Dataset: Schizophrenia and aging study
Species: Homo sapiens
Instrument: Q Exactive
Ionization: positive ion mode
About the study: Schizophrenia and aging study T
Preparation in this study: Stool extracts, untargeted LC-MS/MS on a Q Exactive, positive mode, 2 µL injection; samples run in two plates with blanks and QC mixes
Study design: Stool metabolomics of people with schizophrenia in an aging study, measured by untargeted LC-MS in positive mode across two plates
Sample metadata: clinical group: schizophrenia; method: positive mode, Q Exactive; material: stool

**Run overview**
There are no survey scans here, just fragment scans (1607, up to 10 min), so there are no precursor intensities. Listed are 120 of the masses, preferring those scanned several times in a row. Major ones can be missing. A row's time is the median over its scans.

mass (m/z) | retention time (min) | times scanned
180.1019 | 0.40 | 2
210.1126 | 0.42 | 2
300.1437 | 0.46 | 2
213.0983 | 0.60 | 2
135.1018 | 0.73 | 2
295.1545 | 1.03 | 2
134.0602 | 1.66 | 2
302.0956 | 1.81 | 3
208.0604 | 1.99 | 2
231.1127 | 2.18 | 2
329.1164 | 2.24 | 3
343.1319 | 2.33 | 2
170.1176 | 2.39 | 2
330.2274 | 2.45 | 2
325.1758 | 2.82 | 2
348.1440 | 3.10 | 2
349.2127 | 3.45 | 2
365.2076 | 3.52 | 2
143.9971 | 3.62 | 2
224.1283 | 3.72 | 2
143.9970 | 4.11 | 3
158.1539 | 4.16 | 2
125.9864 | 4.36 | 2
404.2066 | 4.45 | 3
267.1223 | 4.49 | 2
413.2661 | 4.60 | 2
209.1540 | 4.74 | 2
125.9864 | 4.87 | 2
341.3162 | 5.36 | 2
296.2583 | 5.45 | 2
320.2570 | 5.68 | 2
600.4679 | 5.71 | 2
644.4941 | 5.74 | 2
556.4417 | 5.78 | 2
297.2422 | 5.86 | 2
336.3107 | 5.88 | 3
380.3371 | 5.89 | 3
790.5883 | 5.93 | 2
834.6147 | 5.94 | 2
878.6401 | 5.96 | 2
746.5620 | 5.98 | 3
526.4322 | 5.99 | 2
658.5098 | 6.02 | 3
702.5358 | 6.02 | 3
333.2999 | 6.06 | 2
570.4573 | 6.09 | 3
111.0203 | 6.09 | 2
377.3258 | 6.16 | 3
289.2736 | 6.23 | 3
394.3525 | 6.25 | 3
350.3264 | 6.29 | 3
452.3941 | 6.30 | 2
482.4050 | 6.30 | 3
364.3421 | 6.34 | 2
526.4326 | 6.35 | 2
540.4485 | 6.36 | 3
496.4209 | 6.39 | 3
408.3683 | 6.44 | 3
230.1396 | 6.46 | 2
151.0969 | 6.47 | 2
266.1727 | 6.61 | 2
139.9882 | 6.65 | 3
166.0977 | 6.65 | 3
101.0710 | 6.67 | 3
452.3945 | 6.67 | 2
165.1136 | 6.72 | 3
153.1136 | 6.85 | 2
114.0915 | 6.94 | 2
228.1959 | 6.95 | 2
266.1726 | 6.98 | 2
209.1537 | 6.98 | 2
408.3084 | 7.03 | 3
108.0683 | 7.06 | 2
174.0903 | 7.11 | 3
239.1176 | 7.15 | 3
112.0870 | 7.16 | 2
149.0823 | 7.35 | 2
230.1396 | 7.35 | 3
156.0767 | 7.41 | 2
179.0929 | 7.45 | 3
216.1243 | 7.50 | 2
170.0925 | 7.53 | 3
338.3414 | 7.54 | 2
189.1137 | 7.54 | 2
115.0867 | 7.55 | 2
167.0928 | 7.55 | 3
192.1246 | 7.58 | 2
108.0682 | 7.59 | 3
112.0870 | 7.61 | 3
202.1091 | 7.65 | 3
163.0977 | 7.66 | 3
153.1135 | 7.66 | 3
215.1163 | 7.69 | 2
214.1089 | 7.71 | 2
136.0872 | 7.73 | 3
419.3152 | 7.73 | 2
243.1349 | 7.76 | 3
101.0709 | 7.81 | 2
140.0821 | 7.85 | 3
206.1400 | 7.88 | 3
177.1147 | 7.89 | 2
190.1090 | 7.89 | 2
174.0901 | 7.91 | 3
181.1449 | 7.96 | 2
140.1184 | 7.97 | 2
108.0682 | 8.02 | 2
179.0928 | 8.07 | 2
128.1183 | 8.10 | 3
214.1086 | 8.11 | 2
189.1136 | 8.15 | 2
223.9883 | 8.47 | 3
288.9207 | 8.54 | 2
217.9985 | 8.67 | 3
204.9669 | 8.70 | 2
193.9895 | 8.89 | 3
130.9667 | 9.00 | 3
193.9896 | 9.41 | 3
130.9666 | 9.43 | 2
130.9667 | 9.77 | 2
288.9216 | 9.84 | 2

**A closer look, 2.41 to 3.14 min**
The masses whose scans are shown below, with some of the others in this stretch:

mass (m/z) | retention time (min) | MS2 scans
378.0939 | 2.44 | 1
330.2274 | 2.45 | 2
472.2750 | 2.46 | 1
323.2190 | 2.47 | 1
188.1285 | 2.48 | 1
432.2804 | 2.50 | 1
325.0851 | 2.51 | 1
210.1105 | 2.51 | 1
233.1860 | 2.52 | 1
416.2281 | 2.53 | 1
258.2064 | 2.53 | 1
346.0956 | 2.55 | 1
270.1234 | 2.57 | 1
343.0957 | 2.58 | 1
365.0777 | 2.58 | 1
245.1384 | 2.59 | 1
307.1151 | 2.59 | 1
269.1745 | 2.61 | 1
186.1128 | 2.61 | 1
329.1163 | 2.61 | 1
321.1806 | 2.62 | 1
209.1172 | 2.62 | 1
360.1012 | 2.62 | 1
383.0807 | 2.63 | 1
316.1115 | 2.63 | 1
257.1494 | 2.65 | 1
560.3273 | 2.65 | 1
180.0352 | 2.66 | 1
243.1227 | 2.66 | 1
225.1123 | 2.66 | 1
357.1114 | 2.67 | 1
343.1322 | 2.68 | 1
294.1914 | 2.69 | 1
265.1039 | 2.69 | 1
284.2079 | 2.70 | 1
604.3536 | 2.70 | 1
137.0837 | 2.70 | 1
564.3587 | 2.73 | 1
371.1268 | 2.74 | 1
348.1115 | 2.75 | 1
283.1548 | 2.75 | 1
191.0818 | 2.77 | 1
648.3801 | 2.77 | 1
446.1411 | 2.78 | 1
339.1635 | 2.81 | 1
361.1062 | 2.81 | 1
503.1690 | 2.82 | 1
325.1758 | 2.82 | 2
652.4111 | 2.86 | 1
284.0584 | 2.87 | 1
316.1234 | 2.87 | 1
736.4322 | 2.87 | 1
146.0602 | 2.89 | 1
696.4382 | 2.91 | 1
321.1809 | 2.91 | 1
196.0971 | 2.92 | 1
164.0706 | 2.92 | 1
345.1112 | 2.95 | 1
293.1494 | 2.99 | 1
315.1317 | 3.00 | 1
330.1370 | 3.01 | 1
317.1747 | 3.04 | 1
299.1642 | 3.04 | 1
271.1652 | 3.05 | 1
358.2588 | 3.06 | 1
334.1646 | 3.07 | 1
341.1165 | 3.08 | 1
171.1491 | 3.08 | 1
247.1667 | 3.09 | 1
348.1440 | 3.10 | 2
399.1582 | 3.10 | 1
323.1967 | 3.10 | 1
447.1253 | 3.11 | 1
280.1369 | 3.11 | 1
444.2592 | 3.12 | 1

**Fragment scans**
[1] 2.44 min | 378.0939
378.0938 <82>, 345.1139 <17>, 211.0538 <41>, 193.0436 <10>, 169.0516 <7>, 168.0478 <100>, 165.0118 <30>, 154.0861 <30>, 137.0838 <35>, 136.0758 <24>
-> Tentative composition C17H20N3O3S2+.
Assigned peaks: 136.0758 C8H10NO+ | 137.0838 C8H11NO+• | 154.0861 C8H12NO2+ | 165.0118 C7H5N2OS+ | 168.0478 C8H10NOS+ | 193.0436 C9H9N2OS+ | 211.0538 C9H11N2O2S+ | 345.1139 C17H19N3O3S+• | 378.0938 C17H20N3O3S2+ precursor

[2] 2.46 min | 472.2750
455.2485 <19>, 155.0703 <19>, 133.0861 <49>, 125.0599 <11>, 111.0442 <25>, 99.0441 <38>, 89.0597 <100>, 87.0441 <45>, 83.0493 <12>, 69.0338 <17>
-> Likely formula C20H38O11 ([M+NH4]+, ion C20H42NO11+).
Ranked candidates for C20H38O11 [M+NH4]+: 12% OCCOCCOCCOCCOC1COC2C(OCCOCCOCCO)COC12 (in silico) | 3% OCCOCCOCCOCCOC=COC=COCCOCCOCCOCCO (in silico) | 85% none of these
Assigned peaks: 69.0338 C4H5O+ | 83.0493 C5H7O+ | 87.0441 C4H7O2+ | 89.0597 C4H9O2+ | 99.0441 C5H7O2+ | 111.0442 C6H7O2+ | 125.0599 C7H9O2+ | 133.0861 C6H13O3+ | 155.0703 C8H11O3+ | 455.2485 C20H39O11+ loss of NH3

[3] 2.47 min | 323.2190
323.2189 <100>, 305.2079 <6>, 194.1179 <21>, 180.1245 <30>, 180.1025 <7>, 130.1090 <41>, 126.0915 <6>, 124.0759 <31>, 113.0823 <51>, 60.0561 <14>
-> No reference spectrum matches. Tentative formulas, best first: C15H27N6O2+ 0.74. The first would be C15H26N6O2 as [M+H]+. If C15H27N6O2+: fragment formulas: 305.2079 C15H25N6O+, 194.1179 C11H16NO2+, 180.1245 C8H14N5+, 180.1025 C10H14NO2+, 126.0915 C7H12NO+, 124.0759 C7H10NO+, 113.0823 C4H9N4+. Mass differences fit H2O to 305.2079.

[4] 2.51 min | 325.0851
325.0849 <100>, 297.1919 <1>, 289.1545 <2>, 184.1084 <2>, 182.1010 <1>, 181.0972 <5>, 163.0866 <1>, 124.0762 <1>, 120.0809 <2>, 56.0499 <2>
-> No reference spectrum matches. Tentative formulas, best first: C14H17N2O5S+ 0.36. Fragments with one fitting formula: 124.0762 C7H10NO+, 120.0809 C8H10N+, 56.0499 C3H6N+. Often a marker: 120.0809 (phenylalanine immonium); isomers are possible.

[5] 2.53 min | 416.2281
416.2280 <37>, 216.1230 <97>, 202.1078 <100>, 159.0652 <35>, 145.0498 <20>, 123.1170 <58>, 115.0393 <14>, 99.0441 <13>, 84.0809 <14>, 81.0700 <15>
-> Likely formula C20H33NO8 ([M+H]+, ion C20H34NO8+).
Assigned peaks: 81.0700 C6H9+ | 84.0809 C5H10N+ | 99.0441 C5H7O2+ | 115.0393 C5H7O3+ | 123.1170 C9H15+ | 145.0498 C6H9O4+ | 159.0652 C7H11O4+ | 202.1078 C9H16NO4+ | 216.1230 C10H18NO4+ | 416.2280 C20H34NO8+ precursor

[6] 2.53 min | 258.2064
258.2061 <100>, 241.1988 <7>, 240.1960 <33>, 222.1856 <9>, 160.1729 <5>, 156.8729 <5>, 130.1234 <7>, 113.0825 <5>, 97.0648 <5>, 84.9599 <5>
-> Likely formula C14H27NO3 ([M+H]+, ion C14H28NO3+).
Assigned peaks: 97.0648 C6H9O+ | 130.1234 C7H16NO+ | 222.1856 C14H24NO+ loss of 2 H2O | 240.1960 C14H26NO2+ loss of H2O | 258.2061 C14H28NO3+ precursor

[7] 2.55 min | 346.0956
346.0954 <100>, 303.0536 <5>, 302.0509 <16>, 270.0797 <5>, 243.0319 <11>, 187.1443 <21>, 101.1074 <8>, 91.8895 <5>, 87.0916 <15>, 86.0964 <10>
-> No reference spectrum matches. No confident formula. Fragments with one fitting formula: 101.1074 C5H13N2+, 87.0916 C4H11N2+, 86.0964 C5H12N+. Often a marker: 86.0964 (leucine or isoleucine immonium); isomers are possible.

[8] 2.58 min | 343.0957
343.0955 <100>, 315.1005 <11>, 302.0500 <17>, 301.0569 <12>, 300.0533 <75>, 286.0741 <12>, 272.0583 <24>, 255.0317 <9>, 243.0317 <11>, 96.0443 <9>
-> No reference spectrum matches. Tentative formulas, best first: C17H16ClN4O2+ 0.61; C14H19N2O6S+ 0.26. The first would be C17H15ClN4O2 as [M+H]+. If C17H16ClN4O2+: assigned ions: 315.1005 C16H16ClN4O+, 300.0533 C15H11ClN3O2+, 286.0741 C15H13ClN3O+, 272.0583 C14H11ClN3O+, 255.0317 C14H8ClN2O+, 243.0317 C13H8ClN2O+, 96.0443 C5H6NO+. Mass differences fit CO to 315.1005.

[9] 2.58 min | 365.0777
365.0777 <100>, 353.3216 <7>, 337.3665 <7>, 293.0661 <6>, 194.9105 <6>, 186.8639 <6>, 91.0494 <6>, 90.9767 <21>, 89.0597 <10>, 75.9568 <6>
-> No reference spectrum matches. No confident formula. Fragments with one fitting formula: 89.0597 C4H9O2+. Often a marker: 89.0597 (polyethylene glycol unit); isomers are possible.

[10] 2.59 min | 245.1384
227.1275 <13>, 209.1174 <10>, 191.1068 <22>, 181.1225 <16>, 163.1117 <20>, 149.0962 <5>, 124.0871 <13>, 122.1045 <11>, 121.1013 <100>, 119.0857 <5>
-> Likely formula C12H20O5 ([M+H]+, ion C12H21O5+).
Assigned peaks: 119.0857 C9H11+ | 121.1013 C9H13+ | 149.0962 C10H13O+ | 163.1117 C11H15O+ | 181.1225 C11H17O2+ loss of CH2O2 + H2O | 191.1068 C12H15O2+ loss of 3 H2O | 209.1174 C12H17O3+ loss of 2 H2O | 227.1275 C12H19O4+ loss of H2O

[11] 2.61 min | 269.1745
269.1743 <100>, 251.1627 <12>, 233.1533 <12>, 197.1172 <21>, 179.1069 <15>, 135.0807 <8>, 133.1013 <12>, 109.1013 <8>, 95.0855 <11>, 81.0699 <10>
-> Ion formula C15H25O4+; adduct and structure open.
Assigned peaks: 81.0699 C6H9+ | 95.0855 C7H11+ | 109.1013 C8H13+ | 133.1013 C10H13+ | 135.0807 C9H11O+ | 179.1069 C11H15O2+ loss of C4H10O2 | 197.1172 C11H17O3+ loss of C4H8O | 233.1533 C15H21O2+ loss of 2 H2O | 269.1743 C15H25O4+ precursor

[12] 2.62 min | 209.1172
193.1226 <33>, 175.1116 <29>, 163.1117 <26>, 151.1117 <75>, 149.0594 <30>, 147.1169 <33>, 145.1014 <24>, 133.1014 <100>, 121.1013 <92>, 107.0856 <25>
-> Appears at about the same time as scan 10, and the two masses fit one molecule, C12H20O5, as [M+H]+ there and [M+H-2H2O]+ here. So this ion is probably C12H17O3+.
Assigned peaks: 107.0856 C8H11+ | 121.1013 C9H13+ loss of C3H4O3 | 133.1014 C10H13+ loss of C2H4O3 | 145.1014 C11H13+ loss of CH2O2 + H2O | 147.1169 C11H15+ loss of CH2O3 | 149.0594 C9H9O2+ loss of C3H8O | 151.1117 C10H15O+ loss of C2H2O2 | 163.1117 C11H15O+ loss of CH2O2

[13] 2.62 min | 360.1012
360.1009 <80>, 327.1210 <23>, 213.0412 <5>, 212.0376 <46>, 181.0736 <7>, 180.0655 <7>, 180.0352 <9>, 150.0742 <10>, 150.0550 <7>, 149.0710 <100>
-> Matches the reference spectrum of Omeprazole sulfide 5-carboxylic acid. Formula C17H17N3O4S, ion [M+H]+, structure COc1ccc2[nH]c(SCc3ncc(C(=O)O)c(OC)c3C)nc2c1.
Assigned peaks: 149.0710 C8H9N2O+ (*c1nc2cc(OC)ccc2[nH]1) | 150.0550 C8H8NO2+ | 180.0655 C9H10NO3+ (*Cc1ncc(C(=O)O)c(OC)c1C) | 212.0376 C9H10NO3S+ (*SCc1ncc(C(=O)O)c(OC)c1C) | 327.1210 C17H17N3O4+• | 360.1009 C17H18N3O4S+ precursor

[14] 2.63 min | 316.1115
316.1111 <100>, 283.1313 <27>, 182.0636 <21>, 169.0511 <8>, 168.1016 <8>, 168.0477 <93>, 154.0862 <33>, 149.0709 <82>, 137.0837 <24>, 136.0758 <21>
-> Level 3: C16H17N3O2S | [M+H]+ | Omeprazole 4-desmethylthioether or isomer | c1(CSc2nc3cc(OC)ccc3[nH]2)[nH]cc(C)c(=O)c1C.
Assigned peaks: 136.0758 C8H10NO+ | 137.0837 C8H11NO+• | 149.0709 C8H9N2O+ | 168.0477 C8H10NOS+ | 283.1313 C16H17N3O2+• | 316.1111 C16H18N3O2S+ precursor

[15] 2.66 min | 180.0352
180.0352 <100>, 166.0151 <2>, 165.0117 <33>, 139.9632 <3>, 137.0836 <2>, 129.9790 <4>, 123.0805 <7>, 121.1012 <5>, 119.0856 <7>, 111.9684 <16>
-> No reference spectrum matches. No confident formula.

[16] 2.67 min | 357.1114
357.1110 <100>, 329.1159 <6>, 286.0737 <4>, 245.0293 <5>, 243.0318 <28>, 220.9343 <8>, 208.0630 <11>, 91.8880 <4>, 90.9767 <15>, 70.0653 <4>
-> Tentative composition C15H21N2O6S+. This ion alone may not settle the call.
Assigned peaks: 70.0653 C4H8N+ | 243.0318 C10H11O5S+ | 286.0737 C12H16NO5S+ loss of C3H5NO | 329.1159 C14H21N2O5S+ loss of CO | 357.1110 C15H21N2O6S+ precursor

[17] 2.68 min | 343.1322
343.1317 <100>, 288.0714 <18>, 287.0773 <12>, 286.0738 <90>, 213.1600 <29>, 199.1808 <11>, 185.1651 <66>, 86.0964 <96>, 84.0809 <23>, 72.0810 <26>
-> Likely formula C18H19ClN4O ([M+H]+, ion C18H20ClN4O+). A better scan would help confirm this.
Assigned peaks: 72.0810 C4H10N+ | 84.0809 C5H10N+ | 86.0964 C5H12N+ | 286.0738 C15H13ClN3O+ loss of C3H7N | 343.1317 C18H20ClN4O+ precursor

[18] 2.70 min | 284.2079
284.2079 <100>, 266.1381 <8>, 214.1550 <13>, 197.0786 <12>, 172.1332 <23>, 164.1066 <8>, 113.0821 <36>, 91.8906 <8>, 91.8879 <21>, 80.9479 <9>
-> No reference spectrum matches. No confident formula. Fragments with one fitting formula: 113.0821 C4H9N4+.

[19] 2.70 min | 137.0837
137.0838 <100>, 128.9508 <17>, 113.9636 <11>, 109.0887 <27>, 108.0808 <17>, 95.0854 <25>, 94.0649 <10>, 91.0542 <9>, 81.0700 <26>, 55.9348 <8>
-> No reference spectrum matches. No confident formula. Mass differences fit CO to 109.0887. Fragments with one fitting formula: 108.0808 C7H10N+, 95.0854 C7H11+, 94.0649 C6H8N+, 91.0542 C7H7+, 81.0700 C6H9+. Often a marker: 91.0542 (benzyl or tropylium); isomers are possible.

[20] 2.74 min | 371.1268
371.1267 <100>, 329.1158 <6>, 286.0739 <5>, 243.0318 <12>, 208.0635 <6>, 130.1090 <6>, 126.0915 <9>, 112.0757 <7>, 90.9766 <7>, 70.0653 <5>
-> Tentative composition C19H20ClN4O2+. This ion alone may not settle the call.
Assigned peaks: 70.0653 C4H8N+ | 112.0757 C6H10NO+ | 126.0915 C7H12NO+ | 208.0635 C10H11ClN3+ | 243.0318 C13H8ClN2O+ | 286.0739 C15H13ClN3O+ loss of C4H7NO | 329.1158 C17H18ClN4O+ loss of C2H2O | 371.1267 C19H20ClN4O2+ precursor

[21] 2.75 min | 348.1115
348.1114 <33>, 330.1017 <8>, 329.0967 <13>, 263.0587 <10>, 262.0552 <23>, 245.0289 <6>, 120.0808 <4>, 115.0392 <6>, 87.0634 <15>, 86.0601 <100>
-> Tentative composition C14H22NO7S+. This ion alone may not settle the call.
Assigned peaks: 86.0601 C4H8NO+ | 115.0392 C5H7O3+ | 120.0808 C8H10N+ | 330.1017 C14H20NO6S+ loss of H2O | 348.1114 C14H22NO7S+ precursor

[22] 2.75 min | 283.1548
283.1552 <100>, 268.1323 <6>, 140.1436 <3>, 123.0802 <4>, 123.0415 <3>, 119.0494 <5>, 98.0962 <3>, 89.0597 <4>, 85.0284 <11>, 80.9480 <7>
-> Tentative composition C15H23O5+. A better scan would help confirm this.

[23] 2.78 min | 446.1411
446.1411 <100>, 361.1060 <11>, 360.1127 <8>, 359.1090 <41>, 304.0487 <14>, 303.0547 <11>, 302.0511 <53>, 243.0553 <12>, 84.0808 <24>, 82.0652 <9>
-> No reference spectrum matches. No confident formula. Fragments with one fitting formula: 84.0808 C5H10N+, 82.0652 C5H8N+. Often a marker: 84.0808 (lysine or pipecolate immonium); isomers are possible.

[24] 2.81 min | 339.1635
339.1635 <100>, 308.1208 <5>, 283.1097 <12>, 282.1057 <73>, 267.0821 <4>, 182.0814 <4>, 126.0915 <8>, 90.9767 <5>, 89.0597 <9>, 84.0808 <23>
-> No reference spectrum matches. No confident formula. Fragments with one fitting formula: 126.0915 C7H12NO+, 89.0597 C4H9O2+, 84.0808 C5H10N+. Often a marker: 84.0808 (lysine or pipecolate immonium); isomers are possible.

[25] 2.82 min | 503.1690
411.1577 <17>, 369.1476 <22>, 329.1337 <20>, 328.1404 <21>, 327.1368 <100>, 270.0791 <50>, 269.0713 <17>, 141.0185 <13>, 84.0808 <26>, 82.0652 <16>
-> [M+H]+ of C24H27ClN4O6; a weak lead is Clozapine glucuronide, CN1CCN(C2=Nc3cc(Cl)ccc3N(C3OC(C(=O)O)C(O)C(O)C3O)c3ccccc32)CC1 or something close to it.
Ranked candidates for C24H27ClN4O6 [M+H]+: 36% Clozapine glucuronide, CN1CCN(C2=Nc3cc(Cl)ccc3N(C3OC(C(=O)O)C(O)C(O)C3O)c3ccccc32)CC1 | 64% none of these
Assigned peaks: 82.0652 C5H8N+ | 84.0808 C5H10N+ | 270.0791 C15H13ClN3+ | 327.1368 C18H20ClN4+

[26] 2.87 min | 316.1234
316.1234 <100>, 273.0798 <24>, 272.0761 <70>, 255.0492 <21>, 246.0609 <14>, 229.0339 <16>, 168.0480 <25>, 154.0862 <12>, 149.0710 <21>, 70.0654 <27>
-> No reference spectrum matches. No confident formula. Fragments with one fitting formula: 70.0654 C4H8N+. Often a marker: 70.0654 (proline immonium); isomers are possible.

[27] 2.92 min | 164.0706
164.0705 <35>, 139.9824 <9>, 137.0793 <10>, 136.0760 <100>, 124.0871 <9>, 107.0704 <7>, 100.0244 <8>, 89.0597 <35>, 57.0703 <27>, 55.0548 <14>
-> Ion formula C9H10NO2+; adduct and structure open. A better scan would help confirm this.
Ranked candidates for C9H11NO3 [M+H-H2O]+: 13% Tyrosine, NC(Cc1ccc(O)cc1)C(=O)O | 87% none of these
Assigned peaks: 55.0548 C4H7+ | 136.0760 C8H10NO+ loss of CO | 164.0705 C9H10NO2+ precursor

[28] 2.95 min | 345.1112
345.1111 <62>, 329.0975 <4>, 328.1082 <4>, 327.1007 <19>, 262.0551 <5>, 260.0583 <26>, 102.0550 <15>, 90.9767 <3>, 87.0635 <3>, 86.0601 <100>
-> Likely formula C14H20N2O6S ([M+H]+, ion C14H21N2O6S+). A better scan would help confirm this.
Assigned peaks: 86.0601 C4H8NO+ | 102.0550 C4H8NO2+ | 260.0583 C10H14NO5S+ loss of C4H7NO | 327.1007 C14H19N2O5S+ loss of H2O | 345.1111 C14H21N2O6S+ precursor

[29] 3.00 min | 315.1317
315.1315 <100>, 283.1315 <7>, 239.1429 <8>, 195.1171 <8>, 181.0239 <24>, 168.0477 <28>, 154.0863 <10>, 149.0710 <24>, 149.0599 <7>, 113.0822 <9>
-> Likely formula C15H20N2O4 ([M+Na]+, ion C15H20N2NaO4+). Likely class: Carboxylic acids and derivatives. This ion alone may not settle the call.
Assigned peaks: 149.0599 C9H9O2+ | 149.0710 C8H9N2O+ | 154.0863 C8H12NO2+ | 181.0239 C7H5N2O4+ | 315.1315 C15H20N2NaO4+ precursor

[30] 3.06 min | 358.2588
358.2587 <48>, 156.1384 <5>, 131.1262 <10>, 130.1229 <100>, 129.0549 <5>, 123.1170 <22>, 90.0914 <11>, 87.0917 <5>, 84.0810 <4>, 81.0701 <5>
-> Likely formula C19H35NO5 ([M+H]+, ion C19H36NO5+). Likely class: Fatty Acyls.
Assigned peaks: 81.0701 C6H9+ | 90.0914 C4H12NO+ | 123.1170 C9H15+ | 129.0549 C6H9O3+ | 130.1229 C7H16NO+ | 156.1384 C9H18NO+ | 358.2587 C19H36NO5+ precursor

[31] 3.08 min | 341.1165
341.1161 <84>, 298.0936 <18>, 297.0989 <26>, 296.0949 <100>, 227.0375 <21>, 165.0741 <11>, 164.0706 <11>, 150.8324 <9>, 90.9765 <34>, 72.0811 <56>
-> [M+H]+ of C18H17ClN4O; a weak lead is O=CN1CCN(C2=Nc3cc(Cl)ccc3Nc3ccccc32)CC1 or something close to it. Likely class: Benzodiazepines. A better scan would help confirm this.
Ranked candidates for C18H17ClN4O [M+H]+: 35% O=CN1CCN(C2=Nc3cc(Cl)ccc3Nc3ccccc32)CC1 | 65% none of these
Assigned peaks: 72.0811 C4H10N+ | 227.0375 C13H8ClN2+ | 296.0949 C17H15ClN3+ loss of CH3NO | 341.1161 C18H18ClN4O+ precursor

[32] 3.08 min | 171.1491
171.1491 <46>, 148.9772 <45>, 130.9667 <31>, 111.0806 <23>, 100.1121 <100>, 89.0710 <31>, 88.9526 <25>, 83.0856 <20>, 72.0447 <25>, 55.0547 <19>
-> Tentative composition C9H19N2O+.
Assigned peaks: 55.0547 C4H7+ | 72.0447 C3H6NO+ loss of C6H13N | 83.0856 C6H11+ loss of C3H8N2O | 89.0710 C3H9N2O+ loss of C6H10 | 100.1121 C6H14N+ loss of C3H5NO | 111.0806 C7H11O+ loss of C2H8N2 | 171.1491 C9H19N2O+ precursor

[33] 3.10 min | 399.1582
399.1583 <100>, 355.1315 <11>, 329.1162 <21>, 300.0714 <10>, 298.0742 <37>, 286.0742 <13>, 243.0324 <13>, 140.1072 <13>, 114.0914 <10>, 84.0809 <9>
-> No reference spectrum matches. Tentative formulas, best first: C18H27N2O6S+ 0.43; C21H24ClN4O2+ 0.16. Fragments with one fitting formula: 140.1072 C8H14NO+, 114.0914 C6H12NO+, 84.0809 C5H10N+. Often a marker: 84.0809 (lysine or pipecolate immonium); isomers are possible.

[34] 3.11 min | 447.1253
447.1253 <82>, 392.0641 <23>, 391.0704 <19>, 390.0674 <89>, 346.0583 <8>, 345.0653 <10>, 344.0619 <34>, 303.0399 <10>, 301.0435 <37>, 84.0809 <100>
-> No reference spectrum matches. No confident formula. Fragments with one fitting formula: 84.0809 C5H10N+. Often a marker: 84.0809 (lysine or pipecolate immonium); isomers are possible.

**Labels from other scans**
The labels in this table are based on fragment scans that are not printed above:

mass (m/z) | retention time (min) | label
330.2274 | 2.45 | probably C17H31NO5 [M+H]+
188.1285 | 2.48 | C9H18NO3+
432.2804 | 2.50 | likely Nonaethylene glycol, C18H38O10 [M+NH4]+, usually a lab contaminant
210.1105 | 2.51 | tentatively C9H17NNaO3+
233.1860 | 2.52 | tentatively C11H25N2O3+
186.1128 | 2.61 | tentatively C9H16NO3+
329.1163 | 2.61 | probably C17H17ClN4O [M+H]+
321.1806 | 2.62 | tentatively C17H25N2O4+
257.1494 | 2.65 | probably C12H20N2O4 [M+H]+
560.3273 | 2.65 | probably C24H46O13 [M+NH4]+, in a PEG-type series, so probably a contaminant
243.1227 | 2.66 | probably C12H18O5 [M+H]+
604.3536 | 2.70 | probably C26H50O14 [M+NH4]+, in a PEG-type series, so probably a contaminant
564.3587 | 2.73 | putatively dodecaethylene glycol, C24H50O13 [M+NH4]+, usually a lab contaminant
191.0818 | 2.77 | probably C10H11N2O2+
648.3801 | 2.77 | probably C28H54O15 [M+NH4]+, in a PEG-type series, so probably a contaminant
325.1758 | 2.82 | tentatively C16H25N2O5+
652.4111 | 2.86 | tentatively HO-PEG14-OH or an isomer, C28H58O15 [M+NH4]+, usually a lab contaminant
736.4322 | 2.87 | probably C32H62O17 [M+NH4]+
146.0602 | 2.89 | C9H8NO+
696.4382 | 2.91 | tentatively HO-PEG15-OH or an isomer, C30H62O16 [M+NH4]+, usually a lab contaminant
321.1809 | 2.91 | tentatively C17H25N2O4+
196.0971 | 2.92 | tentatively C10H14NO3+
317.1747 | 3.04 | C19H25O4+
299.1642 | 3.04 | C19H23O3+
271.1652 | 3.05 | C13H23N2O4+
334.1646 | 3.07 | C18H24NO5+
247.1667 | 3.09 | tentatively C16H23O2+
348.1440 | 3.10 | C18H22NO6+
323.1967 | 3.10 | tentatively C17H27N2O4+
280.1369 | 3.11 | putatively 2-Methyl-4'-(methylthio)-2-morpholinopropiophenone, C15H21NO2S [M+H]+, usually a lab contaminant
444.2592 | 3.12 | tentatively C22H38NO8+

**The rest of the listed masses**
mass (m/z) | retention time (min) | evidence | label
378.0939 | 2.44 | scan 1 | tentatively C17H20N3O3S2+
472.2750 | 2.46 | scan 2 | probably C20H38O11 [M+NH4]+, in a PEG-type series, so probably a contaminant
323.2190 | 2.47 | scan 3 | unknown
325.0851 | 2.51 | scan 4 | unknown
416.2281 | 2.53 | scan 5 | probably C20H33NO8 [M+H]+
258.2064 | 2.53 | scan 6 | probably C14H27NO3 [M+H]+
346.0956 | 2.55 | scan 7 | unknown
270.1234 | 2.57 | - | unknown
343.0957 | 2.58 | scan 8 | unknown
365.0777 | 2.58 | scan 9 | unknown
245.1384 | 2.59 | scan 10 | probably C12H20O5 [M+H]+
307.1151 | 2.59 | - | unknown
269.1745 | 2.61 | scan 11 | C15H25O4+
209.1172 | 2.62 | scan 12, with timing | probably [M+H-2H2O]+ of the molecule that gives 245.1384 (C12H20O5)
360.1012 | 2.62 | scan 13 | putatively Omeprazole sulfide 5-carboxylic acid, C17H17N3O4S [M+H]+
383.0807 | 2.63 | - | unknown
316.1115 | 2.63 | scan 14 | tentatively Omeprazole 4-desmethylthioether or an isomer, C16H17N3O2S [M+H]+
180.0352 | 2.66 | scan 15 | unknown
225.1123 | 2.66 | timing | probably [M+H-H2O]+ of the molecule that gives 243.1227 (C12H18O5)
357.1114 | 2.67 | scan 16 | tentatively C15H21N2O6S+
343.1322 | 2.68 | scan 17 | probably C18H19ClN4O [M+H]+
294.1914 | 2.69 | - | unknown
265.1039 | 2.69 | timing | probably [M+Na]+ of the molecule that gives 243.1227 (C12H18O5)
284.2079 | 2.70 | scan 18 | unknown
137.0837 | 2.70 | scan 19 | unknown
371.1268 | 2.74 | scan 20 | tentatively C19H20ClN4O2+
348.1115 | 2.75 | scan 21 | tentatively C14H22NO7S+
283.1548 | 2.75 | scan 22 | tentatively C15H23O5+
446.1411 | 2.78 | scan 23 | unknown
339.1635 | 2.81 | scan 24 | unknown
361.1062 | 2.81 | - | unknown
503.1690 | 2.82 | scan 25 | tentatively Clozapine glucuronide or an isomer, C24H27ClN4O6 [M+H]+
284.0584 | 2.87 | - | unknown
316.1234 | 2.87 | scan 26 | unknown
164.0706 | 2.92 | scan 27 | probably C9H10NO2+
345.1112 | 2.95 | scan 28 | probably C14H20N2O6S [M+H]+
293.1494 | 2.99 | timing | probably [M+H]+ of the molecule that gives 315.1317 (C15H20N2O4)
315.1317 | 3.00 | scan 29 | probably C15H20N2O4 [M+Na]+
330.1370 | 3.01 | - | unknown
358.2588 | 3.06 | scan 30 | probably C19H35NO5 [M+H]+
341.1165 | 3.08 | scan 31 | tentatively O=CN1CCN(C2=Nc3cc(Cl)ccc3Nc3ccccc32)CC1 or an isomer, C18H17ClN4O [M+H]+
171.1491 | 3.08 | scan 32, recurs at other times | tentatively C9H19N2O+ (perhaps background, or a peak's tail)
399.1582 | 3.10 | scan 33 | unknown
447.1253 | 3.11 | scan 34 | unknown

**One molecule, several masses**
- At 2.59 min, 2 masses probably come from one molecule, C12H20O5: 245.1384 [M+H]+ and 209.1172 [M+H-2H2O]+.
- At 2.66 min, 3 masses probably come from one molecule, C12H18O5: 243.1227 [M+H]+, 265.1039 [M+Na]+ and 225.1123 [M+H-H2O]+.
- At 3.00 min, 2 masses probably come from one molecule, C15H20N2O4: 315.1317 [M+Na]+ and 293.1494 [M+H]+.